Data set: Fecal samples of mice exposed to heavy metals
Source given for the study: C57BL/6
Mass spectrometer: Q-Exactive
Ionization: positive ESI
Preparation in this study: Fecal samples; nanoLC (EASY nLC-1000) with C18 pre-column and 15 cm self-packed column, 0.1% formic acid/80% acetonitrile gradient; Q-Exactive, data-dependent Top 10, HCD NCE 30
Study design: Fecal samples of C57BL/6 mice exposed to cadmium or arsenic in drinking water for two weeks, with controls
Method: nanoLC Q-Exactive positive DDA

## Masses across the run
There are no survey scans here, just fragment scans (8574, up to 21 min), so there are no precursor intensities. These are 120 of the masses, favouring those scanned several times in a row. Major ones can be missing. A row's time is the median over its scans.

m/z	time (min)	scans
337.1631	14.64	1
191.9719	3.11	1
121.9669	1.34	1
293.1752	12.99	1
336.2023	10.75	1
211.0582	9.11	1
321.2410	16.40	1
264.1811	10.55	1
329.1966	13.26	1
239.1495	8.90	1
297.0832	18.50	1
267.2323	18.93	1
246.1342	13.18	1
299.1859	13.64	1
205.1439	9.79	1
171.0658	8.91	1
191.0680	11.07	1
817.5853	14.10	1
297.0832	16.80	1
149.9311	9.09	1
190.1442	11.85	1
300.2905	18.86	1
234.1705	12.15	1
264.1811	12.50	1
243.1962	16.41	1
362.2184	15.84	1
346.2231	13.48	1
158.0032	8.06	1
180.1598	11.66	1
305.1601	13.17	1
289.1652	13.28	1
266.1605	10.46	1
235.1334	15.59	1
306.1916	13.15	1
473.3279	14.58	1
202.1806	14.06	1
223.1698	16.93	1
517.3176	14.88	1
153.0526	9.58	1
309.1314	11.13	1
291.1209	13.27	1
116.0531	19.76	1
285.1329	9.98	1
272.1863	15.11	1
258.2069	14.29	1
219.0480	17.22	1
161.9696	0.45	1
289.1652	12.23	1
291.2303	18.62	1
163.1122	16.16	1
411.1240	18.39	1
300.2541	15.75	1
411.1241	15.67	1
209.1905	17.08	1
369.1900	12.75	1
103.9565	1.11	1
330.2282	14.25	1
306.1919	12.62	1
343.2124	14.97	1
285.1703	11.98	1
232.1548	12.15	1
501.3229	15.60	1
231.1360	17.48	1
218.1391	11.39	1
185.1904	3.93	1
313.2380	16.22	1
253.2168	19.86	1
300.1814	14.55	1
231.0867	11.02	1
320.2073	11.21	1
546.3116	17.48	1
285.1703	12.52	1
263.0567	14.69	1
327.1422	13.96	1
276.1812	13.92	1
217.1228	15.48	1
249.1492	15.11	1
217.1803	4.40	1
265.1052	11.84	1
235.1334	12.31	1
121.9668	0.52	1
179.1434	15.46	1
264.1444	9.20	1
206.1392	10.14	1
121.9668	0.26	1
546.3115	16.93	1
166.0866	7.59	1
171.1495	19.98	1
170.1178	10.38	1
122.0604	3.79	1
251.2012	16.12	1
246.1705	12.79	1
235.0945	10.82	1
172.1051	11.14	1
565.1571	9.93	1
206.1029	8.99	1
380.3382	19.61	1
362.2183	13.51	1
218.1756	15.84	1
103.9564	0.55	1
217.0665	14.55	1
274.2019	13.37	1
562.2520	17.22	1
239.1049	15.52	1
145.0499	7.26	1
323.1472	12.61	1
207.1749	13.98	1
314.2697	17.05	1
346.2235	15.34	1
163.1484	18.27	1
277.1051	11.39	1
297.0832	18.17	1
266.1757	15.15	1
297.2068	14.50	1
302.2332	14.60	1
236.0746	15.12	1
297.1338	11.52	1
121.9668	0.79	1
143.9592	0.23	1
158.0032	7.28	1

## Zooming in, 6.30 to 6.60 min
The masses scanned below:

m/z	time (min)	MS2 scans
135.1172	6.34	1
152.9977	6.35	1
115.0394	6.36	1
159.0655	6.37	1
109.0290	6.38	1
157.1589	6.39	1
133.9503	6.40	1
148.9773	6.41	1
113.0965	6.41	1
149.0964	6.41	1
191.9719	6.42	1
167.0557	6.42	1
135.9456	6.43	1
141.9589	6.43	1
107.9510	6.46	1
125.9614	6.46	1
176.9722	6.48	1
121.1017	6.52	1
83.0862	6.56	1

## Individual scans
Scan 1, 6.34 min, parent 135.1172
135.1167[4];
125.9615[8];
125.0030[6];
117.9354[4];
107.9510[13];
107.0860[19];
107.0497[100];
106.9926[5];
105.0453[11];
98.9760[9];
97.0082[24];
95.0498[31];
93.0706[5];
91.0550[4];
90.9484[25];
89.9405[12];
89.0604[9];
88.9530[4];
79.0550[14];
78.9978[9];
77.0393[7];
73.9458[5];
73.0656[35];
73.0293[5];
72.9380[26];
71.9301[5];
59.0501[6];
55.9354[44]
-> Neutral losses: C2H4 to 107.0860, C4H8 to 79.0550. Ion formula C10H15+; adduct and structure open. This ion alone may not settle the call. Some main peaks are unassigned, so the spectrum may be mixed.

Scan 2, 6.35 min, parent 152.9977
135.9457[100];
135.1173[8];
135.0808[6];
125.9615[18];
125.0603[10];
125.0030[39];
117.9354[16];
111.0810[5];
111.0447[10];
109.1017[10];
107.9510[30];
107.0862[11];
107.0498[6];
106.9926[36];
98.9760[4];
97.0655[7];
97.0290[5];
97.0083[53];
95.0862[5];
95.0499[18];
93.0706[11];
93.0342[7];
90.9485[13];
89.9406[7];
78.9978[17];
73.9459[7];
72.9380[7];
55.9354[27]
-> Probably not a sample metabolite as such: iron adduct ion, FeC4H10ONa+. Estimated probability 0.97.

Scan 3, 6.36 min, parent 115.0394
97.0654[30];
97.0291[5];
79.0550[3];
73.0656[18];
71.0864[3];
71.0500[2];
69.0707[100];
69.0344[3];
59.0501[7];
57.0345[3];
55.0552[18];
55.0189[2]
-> Ion formula C5H7O3+; adduct and structure open. This scan alone may not settle the call. Some main peaks are unassigned, so the spectrum may be mixed.

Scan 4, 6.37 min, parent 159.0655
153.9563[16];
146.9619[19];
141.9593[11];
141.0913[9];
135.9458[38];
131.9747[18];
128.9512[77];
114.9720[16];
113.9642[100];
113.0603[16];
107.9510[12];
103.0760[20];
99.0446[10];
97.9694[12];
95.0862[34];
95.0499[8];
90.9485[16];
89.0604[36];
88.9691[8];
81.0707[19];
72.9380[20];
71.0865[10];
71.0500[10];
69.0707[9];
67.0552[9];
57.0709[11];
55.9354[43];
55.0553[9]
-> Neutral losses: CH2O2 to 113.0603. C7H11O4+; most likely C7H10O4 as [M+H]+. No structure assigned. Some main peaks are unassigned, so the spectrum may be mixed.

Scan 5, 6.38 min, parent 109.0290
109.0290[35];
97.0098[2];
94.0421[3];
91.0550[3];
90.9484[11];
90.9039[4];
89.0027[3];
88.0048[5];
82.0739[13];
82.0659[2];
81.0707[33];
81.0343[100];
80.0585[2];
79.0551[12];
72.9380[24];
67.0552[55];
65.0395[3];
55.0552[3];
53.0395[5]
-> Neutral losses: CO to 81.0343. Ion formula C6H5O2+; adduct and structure open.

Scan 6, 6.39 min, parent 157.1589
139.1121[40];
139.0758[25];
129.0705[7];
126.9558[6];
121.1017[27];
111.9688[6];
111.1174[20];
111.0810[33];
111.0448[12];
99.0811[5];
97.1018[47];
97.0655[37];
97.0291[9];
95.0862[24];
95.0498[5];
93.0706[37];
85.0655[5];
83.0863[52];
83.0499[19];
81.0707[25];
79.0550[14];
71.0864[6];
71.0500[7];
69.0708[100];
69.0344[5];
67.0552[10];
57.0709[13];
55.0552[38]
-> Neutral losses: C2H6O to 111.1174. C10H21O+; most likely C10H20O as [M+H]+. No structure assigned. Estimated probability 0.98.

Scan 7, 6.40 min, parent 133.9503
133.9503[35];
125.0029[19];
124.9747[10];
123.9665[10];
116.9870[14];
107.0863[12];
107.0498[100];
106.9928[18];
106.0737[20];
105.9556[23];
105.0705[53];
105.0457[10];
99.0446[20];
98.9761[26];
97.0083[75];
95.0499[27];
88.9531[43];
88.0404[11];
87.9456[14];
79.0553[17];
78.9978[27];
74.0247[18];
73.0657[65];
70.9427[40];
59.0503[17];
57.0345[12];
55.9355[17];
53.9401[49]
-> Neutral losses: CO to 105.9556, CH2O2 to 87.9456.

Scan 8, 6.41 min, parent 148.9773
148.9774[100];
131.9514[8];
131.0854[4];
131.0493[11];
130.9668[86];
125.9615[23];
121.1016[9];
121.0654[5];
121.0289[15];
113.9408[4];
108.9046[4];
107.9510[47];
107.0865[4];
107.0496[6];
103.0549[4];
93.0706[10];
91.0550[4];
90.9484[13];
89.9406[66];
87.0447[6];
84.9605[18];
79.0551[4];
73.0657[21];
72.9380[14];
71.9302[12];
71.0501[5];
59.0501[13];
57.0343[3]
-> Probably not a sample metabolite as such: iron adduct ion, FeC2H7NO3+. Estimated probability 0.97.

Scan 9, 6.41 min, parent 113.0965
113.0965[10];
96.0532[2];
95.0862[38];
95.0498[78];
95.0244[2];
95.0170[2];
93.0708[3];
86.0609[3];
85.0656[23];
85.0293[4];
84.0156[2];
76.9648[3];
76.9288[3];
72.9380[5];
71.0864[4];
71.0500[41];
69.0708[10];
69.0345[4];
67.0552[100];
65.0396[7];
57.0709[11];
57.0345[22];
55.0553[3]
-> Neutral losses: H2O to 95.0862, C2H4 to 85.0656, C3H6 to 71.0500, C2H6O to 67.0552. C7H13O+; most likely C7H12O as [M+H]+. No structure assigned. Estimated probability 0.78.
Chance of each structure for C7H12O [M+H]+:
  4-Heptenal, CCC=CCCC=O 0.08
  1-Hepten-3-one, C=CC(=O)CCCC 0.04
  3-ethylpenta-1,4-dien-3-ol, C=CC(O)(C=C)CC 0.04
  1,6-Heptadien-4-ol, C=CCC(O)CC=C 0.03
  something else 0.81

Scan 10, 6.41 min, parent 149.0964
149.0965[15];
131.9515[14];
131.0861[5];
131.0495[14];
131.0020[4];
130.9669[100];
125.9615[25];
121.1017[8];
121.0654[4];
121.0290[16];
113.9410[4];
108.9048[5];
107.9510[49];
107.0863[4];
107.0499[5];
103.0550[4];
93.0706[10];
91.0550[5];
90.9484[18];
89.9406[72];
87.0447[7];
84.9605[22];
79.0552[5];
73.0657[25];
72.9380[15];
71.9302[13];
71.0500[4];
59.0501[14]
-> Tentative composition C10H13O+. This ion alone may not settle the call. Some main peaks are unassigned, so the spectrum may be mixed.

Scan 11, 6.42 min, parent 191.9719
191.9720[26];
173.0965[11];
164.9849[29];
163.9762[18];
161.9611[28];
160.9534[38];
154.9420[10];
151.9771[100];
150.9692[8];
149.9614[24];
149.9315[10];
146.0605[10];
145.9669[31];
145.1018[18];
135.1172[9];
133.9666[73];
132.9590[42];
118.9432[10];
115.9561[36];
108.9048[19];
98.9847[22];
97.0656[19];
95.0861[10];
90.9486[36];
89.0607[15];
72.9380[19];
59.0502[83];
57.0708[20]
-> Reads as inorganic or metal-containing ion. Estimated probability 0.80.

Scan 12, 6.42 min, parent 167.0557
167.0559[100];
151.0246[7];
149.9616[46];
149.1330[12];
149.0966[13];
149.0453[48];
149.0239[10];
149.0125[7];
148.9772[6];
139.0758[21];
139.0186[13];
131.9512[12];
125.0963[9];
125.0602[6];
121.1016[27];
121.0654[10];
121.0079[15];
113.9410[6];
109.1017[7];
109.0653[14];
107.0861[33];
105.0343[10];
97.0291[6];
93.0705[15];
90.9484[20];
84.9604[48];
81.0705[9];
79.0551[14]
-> Neutral losses: H2O to 149.0453.

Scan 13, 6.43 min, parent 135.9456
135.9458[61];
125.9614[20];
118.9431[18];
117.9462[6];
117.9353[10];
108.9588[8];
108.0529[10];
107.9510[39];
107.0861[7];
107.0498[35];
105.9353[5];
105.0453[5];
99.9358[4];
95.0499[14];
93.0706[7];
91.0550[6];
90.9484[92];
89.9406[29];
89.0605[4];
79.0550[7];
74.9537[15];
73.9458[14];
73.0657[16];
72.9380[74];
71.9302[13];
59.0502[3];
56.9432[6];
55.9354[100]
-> Reads as inorganic or metal-containing ion. Estimated probability 0.80.

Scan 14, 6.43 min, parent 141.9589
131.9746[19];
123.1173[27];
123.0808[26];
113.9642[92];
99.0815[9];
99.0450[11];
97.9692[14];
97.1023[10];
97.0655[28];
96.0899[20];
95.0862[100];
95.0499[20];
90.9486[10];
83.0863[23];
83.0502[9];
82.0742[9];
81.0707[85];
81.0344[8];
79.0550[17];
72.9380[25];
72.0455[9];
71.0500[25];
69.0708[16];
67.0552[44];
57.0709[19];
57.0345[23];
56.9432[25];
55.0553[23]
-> Probably not a sample metabolite as such: iron adduct ion, FeC3H4NO2+. Estimated probability 0.97.

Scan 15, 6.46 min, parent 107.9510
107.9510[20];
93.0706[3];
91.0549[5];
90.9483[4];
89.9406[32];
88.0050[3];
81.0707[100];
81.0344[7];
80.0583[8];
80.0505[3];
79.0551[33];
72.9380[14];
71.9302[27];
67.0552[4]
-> Probably not a sample metabolite as such: iron adduct ion, FeH4O3+. Estimated probability 0.97.

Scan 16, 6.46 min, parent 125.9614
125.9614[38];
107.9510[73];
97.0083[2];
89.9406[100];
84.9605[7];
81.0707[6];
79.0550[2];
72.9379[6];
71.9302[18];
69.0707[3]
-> Reads as inorganic or metal-containing ion. Estimated probability 0.80.

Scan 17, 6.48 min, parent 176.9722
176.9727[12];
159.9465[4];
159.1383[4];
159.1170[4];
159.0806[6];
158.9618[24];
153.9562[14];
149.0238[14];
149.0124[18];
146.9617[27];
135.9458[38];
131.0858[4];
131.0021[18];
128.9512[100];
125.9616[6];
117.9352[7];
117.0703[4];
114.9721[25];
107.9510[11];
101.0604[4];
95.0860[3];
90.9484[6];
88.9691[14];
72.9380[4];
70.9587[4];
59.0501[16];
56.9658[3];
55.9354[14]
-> Reads as inorganic or metal-containing ion. Estimated probability 0.80.

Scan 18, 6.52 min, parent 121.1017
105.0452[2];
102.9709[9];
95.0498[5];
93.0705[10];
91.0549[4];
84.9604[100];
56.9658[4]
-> Neutral losses: C2H4 to 93.0705. Ion formula C9H13+; adduct and structure open. This ion alone may not settle the call. Some main peaks are unassigned, so the spectrum may be mixed.

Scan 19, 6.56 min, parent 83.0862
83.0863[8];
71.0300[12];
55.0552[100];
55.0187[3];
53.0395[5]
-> Ion formula C6H11+; adduct and structure open. Estimated probability 0.99.

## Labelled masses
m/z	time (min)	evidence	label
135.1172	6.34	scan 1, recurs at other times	probably C10H15+ (the spectrum may be mixed) (perhaps background, or a peak's tail)
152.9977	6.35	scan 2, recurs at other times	probably an iron adduct ion (perhaps background, or a peak's tail)
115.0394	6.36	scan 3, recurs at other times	probably C5H7O3+ (the spectrum may be mixed) (perhaps background, or a peak's tail)
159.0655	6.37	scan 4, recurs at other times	probably C7H10O4 [M+H]+ (the spectrum may be mixed) (perhaps background, or a peak's tail)
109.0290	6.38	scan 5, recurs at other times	probably C6H5O2+ (perhaps background, or a peak's tail)
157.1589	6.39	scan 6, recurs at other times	probably C10H20O [M+H]+ (perhaps background, or a peak's tail)
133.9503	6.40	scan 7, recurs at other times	no label (perhaps background, or a peak's tail)
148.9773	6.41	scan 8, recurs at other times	probably an iron adduct ion (perhaps background, or a peak's tail)
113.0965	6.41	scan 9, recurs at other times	probably C7H12O [M+H]+ (perhaps background, or a peak's tail)
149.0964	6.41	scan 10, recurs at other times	tentatively C10H13O+ (the spectrum may be mixed) (perhaps background, or a peak's tail)
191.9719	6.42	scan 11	probably an inorganic or metal-containing ion
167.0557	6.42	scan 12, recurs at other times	no label (perhaps background, or a peak's tail)
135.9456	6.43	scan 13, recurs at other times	probably an inorganic or metal-containing ion (perhaps background, or a peak's tail)
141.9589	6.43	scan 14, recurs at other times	probably an iron adduct ion (perhaps background, or a peak's tail)
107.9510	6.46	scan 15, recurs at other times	probably an iron adduct ion (perhaps background, or a peak's tail)
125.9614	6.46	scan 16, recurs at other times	probably an inorganic or metal-containing ion (perhaps background, or a peak's tail)
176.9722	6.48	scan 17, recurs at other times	probably an inorganic or metal-containing ion (perhaps background, or a peak's tail)
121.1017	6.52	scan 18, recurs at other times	probably C9H13+ (the spectrum may be mixed) (perhaps background, or a peak's tail)
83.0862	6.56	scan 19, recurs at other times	C6H11+ (perhaps background, or a peak's tail)